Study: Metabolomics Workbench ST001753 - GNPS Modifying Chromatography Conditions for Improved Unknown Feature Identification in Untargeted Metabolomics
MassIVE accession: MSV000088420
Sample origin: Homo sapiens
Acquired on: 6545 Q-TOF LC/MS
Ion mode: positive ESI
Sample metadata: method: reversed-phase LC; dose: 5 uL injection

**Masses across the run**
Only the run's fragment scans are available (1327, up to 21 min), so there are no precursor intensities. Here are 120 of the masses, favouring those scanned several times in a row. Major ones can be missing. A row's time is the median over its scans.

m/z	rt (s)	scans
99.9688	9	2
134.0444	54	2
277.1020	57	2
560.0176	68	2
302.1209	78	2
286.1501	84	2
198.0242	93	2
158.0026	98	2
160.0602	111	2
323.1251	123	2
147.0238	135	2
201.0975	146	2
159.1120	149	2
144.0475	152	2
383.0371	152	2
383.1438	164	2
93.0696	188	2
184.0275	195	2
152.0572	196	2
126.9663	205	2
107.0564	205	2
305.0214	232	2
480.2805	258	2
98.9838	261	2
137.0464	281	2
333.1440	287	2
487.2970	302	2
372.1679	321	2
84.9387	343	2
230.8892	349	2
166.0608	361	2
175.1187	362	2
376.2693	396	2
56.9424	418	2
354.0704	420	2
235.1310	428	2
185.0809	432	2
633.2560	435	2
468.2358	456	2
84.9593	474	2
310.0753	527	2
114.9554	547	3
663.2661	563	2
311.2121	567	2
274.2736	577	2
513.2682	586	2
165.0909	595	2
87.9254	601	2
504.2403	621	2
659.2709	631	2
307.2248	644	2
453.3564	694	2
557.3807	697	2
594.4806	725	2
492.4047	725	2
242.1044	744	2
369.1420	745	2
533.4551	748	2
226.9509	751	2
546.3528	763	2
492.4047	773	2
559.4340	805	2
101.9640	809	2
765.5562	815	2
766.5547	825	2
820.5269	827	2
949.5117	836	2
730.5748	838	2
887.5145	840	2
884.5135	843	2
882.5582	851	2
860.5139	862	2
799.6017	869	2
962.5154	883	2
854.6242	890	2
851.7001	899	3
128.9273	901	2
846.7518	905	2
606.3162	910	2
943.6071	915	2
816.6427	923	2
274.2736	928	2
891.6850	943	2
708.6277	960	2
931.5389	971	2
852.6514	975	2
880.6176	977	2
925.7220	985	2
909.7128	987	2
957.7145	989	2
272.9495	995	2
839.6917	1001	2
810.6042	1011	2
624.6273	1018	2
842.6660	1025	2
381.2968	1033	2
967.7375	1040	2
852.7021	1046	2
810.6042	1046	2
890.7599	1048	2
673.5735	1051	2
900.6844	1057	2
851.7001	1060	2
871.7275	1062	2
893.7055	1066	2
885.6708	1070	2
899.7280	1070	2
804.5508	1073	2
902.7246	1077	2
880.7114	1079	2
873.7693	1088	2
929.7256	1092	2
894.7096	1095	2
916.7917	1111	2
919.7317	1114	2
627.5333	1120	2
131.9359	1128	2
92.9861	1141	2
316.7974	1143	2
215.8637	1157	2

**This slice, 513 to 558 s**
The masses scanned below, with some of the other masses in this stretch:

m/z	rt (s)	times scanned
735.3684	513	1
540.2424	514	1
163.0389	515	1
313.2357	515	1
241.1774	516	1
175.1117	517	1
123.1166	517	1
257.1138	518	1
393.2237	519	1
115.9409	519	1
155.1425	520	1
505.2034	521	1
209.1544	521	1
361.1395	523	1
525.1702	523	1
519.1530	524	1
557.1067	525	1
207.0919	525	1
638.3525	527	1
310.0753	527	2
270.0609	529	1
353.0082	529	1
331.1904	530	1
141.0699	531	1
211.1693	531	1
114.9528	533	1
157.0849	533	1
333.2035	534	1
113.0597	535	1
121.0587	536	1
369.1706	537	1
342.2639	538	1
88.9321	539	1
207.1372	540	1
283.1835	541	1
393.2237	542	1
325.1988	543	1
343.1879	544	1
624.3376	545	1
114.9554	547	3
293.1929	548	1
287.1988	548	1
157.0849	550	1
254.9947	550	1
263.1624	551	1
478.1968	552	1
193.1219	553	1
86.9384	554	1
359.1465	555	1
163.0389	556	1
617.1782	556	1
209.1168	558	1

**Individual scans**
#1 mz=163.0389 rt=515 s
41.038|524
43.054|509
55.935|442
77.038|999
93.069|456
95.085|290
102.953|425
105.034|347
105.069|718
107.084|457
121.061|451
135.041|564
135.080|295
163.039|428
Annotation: Ion C9H7O3+, likely [M+H]+ of C9H6O3; structure open. Some main peaks are unassigned, so the spectrum may be mixed.

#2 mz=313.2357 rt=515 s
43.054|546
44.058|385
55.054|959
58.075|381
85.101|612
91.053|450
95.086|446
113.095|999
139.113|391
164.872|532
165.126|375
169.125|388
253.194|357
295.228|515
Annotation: Low-mass fragments fit 95.086 C7H11+, 85.101 C6H13+, 55.054 C4H7+, 43.054 C3H7+. No confident formula. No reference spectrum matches.

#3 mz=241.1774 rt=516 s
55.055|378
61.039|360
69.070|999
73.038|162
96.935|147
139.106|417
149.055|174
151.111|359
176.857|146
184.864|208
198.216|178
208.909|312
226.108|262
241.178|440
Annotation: Tentative composition C12H26NaO3+.

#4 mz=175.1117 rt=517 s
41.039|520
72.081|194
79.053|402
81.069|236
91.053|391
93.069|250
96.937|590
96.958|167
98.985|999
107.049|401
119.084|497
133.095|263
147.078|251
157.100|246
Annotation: Ion C12H15O+, likely [M+H]+ of C12H14O; structure open. Some main peaks are unassigned, so the spectrum may be mixed.

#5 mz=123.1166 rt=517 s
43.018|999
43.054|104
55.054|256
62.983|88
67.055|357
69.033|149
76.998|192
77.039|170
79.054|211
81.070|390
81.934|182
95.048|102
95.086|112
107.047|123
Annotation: Tentative composition C9H15+.

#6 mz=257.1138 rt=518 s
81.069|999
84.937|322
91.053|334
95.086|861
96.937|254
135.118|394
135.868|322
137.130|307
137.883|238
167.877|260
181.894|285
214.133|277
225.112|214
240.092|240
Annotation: Low-mass fragments fit 95.086 C7H11+, 81.069 C6H9+. No confident formula. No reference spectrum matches.

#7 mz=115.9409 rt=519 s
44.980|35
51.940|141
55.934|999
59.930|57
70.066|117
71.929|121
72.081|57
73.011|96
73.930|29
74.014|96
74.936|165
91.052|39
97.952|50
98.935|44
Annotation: No confident formula. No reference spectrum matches.

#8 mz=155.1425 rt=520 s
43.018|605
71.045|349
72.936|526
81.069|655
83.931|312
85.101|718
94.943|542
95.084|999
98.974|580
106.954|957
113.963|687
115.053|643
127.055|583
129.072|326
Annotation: Tentative composition C10H19O+. Some main peaks are unassigned, so the spectrum may be mixed.

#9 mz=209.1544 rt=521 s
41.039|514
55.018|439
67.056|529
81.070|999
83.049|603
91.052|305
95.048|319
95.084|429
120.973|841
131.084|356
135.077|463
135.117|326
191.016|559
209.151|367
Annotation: Tentative composition C13H21O2+. Some main peaks are unassigned, so the spectrum may be mixed.

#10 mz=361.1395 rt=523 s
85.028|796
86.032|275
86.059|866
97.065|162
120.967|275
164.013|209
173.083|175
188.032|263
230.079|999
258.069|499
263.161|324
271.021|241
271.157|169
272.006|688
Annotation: Tentative composition C18H21N2O6+. Estimated probability 0.54.
Fragment ions:
85.028 = C4H5O2+
86.059 = C4H8NO+
97.065 = C6H9O+
173.083 = C11H11NO+•
188.032 = C7H8O6+•
230.079 = C10H14O6+•
271.157 = C17H21NO2+•

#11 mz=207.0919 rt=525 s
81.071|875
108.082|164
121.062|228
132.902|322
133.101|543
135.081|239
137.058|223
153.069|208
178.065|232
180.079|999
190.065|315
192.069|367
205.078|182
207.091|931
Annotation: Ion C14H11N2+, likely [M+H]+ of C14H10N2; structure open.

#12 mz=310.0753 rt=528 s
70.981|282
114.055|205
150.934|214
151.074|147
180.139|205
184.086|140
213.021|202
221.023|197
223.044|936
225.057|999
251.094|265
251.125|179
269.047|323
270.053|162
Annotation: Low-mass fragments fit 114.055 C5H8NO2+. No confident formula. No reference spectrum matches.

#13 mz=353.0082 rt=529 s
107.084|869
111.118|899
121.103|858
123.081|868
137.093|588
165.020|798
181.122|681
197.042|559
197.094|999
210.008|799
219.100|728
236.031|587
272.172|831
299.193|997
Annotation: Low-mass fragments fit 111.118 C8H15+. No confident formula. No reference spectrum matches.

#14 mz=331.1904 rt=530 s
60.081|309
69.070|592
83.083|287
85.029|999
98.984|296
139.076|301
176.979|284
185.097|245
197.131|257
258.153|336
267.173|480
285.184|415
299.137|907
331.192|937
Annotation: Ion C20H27O4+, likely [M+H]+ of C20H26O4; structure open. Some main peaks are unassigned, so the spectrum may be mixed.

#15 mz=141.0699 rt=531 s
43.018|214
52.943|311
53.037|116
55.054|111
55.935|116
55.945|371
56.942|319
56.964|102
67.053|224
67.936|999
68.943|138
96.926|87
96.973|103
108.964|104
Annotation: No confident formula. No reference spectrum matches.

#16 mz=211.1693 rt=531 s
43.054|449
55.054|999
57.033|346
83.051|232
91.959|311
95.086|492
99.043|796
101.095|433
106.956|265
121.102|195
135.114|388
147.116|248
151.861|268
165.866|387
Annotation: The ion is C13H23O2+. Estimated probability 0.99.
Fragment ions:
43.054 = C3H7+
55.054 = C4H7+
57.033 = C3H5O+
95.086 = C7H11+
99.043 = C5H7O2+
101.095 = C6H13O+
121.102 = C9H13+ loss of C4H10O2
147.116 = C11H15+
Possible structures for C13H22O2 [M+H]+ (probability):
0.23 1,5-Dimethyl-1-vinylhex-4-enyl propionate, C=CC(C)(CCC=C(C)C)OC(=O)CC
0.16 Neryl propionate, CCC(=O)OCC=C(C)CCC=C(C)C
0.05 [(3E)-4,8-dimethylnona-3,7-dienyl] acetate, CC(=O)OCCC=C(C)CCC=C(C)C
0.56 none of these

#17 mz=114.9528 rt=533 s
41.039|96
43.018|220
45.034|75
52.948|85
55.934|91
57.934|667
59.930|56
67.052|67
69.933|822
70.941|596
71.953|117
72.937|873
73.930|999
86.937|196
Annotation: Likely inorganic or metal-containing ion. Estimated probability 0.80.

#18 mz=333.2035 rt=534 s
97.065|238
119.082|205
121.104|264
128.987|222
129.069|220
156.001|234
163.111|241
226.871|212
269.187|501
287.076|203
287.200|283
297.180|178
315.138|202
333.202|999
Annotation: Tentative composition C18H30NaO4+.

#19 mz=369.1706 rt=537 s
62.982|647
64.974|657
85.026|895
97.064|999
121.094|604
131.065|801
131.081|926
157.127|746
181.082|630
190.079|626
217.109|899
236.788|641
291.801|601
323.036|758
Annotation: Low-mass fragments fit 131.081 C5H11N2O2+. No confident formula. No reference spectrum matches.

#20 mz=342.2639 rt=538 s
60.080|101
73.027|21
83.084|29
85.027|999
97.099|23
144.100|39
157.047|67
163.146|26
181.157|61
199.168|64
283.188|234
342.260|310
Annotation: Lipid: CAR 12:1 (C19H35NO4, [M+H]+).
Fragment ions:
60.080 = C3H10N+
181.157 = C12H21O+
199.168 = C12H23O2+
342.260 = precursor

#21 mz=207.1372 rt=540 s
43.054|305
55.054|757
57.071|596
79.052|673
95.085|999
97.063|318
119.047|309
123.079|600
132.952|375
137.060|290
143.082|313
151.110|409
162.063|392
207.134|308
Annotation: Tentative composition C13H19O2+.

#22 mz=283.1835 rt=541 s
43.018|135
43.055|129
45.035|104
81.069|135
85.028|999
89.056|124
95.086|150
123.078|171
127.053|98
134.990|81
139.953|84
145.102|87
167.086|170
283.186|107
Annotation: Low-mass fragments fit 95.086 C7H11+, 45.035 C2H5O+, 43.055 C3H7+, 43.018 C2H3O+. Candidate ion formulas, none certain: C16H28O2P+, score 0.29. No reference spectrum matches.

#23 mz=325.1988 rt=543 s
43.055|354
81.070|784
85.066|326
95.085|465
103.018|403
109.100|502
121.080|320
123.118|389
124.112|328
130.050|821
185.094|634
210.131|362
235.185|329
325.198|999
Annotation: Low-mass fragments fit 124.112 C8H14N+, 123.118 C9H15+, 95.085 C7H11+, 85.066 C5H9O+, 81.070 C6H9+, 43.055 C3H7+. No confident formula. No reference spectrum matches.

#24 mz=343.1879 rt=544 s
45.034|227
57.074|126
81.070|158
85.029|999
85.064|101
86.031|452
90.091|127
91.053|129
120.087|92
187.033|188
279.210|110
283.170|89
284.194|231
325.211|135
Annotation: Low-mass fragments fit 90.091 C4H12NO+, 85.029 C4H5O2+, 81.070 C6H9+, 45.034 C2H5O+. No confident formula. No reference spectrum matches.

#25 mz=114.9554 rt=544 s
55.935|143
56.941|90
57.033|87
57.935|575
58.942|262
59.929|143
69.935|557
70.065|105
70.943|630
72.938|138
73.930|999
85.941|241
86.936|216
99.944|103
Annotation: Likely inorganic or metal-containing ion. Estimated probability 0.80.

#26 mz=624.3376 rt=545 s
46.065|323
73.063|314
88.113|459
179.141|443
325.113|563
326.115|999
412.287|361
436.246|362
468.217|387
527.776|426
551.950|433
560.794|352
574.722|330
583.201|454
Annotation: Low-mass fragments fit 88.113 C5H14N+, 46.065 C2H8N+. No confident formula. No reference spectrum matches.

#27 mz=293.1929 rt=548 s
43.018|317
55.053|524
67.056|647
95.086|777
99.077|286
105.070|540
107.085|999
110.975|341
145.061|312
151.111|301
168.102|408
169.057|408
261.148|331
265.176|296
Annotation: Low-mass fragments fit 107.085 C8H11+, 105.070 C8H9+, 95.086 C7H11+, 55.053 C4H7+, 43.018 C2H3O+. No confident formula. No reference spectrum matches.

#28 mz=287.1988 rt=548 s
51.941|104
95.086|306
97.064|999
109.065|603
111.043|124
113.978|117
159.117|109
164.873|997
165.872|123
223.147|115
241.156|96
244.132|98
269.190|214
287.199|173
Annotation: [M+H]+ of C19H26O2; a weak lead is 4-Androstene-3,17-dione, CC12CCC3C(CCC4=CC(=O)CCC43C)C1CCC2=O or something close to it. Estimated probability 0.52.
Fragment ions:
95.086 = C7H11+
97.064 = C6H9O+
109.065 = C7H9O+
111.043 = C6H7O2+
159.117 = C12H15+
223.147 = C17H19+
269.190 = C19H25O+ loss of H2O
287.199 = precursor
Possible structures for C19H26O2 [M+H]+ (probability):
0.24 4-Androstene-3,17-dione, CC12CCC3C(CCC4=CC(=O)CCC43C)C1CCC2=O
0.11 CC1C(=O)CCC2C1CC1C2CCC2=CC(=O)CCC21C
0.04 CC1C2=CC(=O)CCC2(C)C2CCC3(C)C(=O)CCC3C12
0.61 none of these

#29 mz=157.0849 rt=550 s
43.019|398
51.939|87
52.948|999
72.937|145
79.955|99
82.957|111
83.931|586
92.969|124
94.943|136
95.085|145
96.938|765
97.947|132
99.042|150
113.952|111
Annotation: Likely inorganic or metal-containing ion. Estimated probability 0.80.

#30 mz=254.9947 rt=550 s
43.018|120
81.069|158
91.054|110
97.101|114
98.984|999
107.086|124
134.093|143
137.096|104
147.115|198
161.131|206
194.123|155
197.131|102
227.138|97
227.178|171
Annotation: Low-mass fragments fit 43.018 C2H3O+. No confident formula. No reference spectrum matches.

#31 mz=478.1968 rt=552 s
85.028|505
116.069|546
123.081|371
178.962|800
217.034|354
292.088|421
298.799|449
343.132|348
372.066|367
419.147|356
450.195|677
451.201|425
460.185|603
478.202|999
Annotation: Neutral losses: H2O to 460.185. Low-mass fragments fit 123.081 C8H11O+, 85.028 C4H5O2+. No confident formula. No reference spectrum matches.

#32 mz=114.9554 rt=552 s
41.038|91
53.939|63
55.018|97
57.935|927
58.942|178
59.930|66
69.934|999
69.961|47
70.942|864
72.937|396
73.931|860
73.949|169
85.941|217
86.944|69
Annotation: Likely inorganic or metal-containing ion. Estimated probability 0.80.

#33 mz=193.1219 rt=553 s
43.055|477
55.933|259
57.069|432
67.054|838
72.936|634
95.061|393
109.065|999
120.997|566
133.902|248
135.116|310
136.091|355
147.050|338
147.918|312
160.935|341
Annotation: Ion C12H17O2+, likely [M+H]+ of C12H16O2; structure open. Some main peaks are unassigned, so the spectrum may be mixed.

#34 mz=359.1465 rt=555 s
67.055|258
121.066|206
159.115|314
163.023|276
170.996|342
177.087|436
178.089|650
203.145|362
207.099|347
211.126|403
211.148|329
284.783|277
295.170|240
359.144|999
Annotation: Low-mass fragments fit 67.055 C5H7+. No confident formula. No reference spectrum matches.

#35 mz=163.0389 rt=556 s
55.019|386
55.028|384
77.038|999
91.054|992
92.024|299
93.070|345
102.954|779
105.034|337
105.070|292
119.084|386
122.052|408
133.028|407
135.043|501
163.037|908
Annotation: Ion C9H7O3+, likely [M+H]+ of C9H6O3; structure open.

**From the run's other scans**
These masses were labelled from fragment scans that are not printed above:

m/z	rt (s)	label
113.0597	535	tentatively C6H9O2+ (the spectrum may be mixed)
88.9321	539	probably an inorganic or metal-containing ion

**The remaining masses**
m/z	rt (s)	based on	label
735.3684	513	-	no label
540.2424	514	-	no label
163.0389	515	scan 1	probably C9H6O3 [M+H]+ (the spectrum may be mixed)
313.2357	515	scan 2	no label
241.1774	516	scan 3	tentatively C12H26NaO3+
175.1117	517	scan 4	probably C12H14O [M+H]+ (the spectrum may be mixed)
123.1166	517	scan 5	tentatively C9H15+
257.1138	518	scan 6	no label
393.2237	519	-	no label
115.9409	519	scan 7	no label
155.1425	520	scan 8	tentatively C10H19O+ (the spectrum may be mixed)
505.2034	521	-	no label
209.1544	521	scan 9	tentatively C13H21O2+ (the spectrum may be mixed)
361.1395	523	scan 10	tentatively C18H21N2O6+
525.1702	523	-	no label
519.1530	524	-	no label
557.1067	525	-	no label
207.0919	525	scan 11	probably C14H10N2 [M+H]+
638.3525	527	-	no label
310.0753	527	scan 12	no label
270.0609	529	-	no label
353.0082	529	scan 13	no label
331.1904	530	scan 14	probably C20H26O4 [M+H]+ (the spectrum may be mixed)
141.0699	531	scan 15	no label
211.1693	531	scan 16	C13H23O2+
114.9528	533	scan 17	probably an inorganic or metal-containing ion
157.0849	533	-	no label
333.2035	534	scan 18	tentatively C18H30NaO4+
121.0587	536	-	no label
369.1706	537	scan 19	no label
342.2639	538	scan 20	CAR 12:1, C19H35NO4 [M+H]+
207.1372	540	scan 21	tentatively C13H19O2+
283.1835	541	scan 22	no label
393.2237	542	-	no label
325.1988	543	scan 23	no label
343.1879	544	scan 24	no label
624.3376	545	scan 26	no label
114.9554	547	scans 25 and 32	probably an inorganic or metal-containing ion
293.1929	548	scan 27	no label
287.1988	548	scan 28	tentatively 4-Androstene-3,17-dione or an isomer, C19H26O2 [M+H]+
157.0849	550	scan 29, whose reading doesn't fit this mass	no label
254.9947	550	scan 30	no label
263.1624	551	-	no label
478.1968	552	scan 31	no label
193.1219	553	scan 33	probably C12H16O2 [M+H]+ (the spectrum may be mixed)
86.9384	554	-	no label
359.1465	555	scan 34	no label
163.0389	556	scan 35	probably C9H6O3 [M+H]+
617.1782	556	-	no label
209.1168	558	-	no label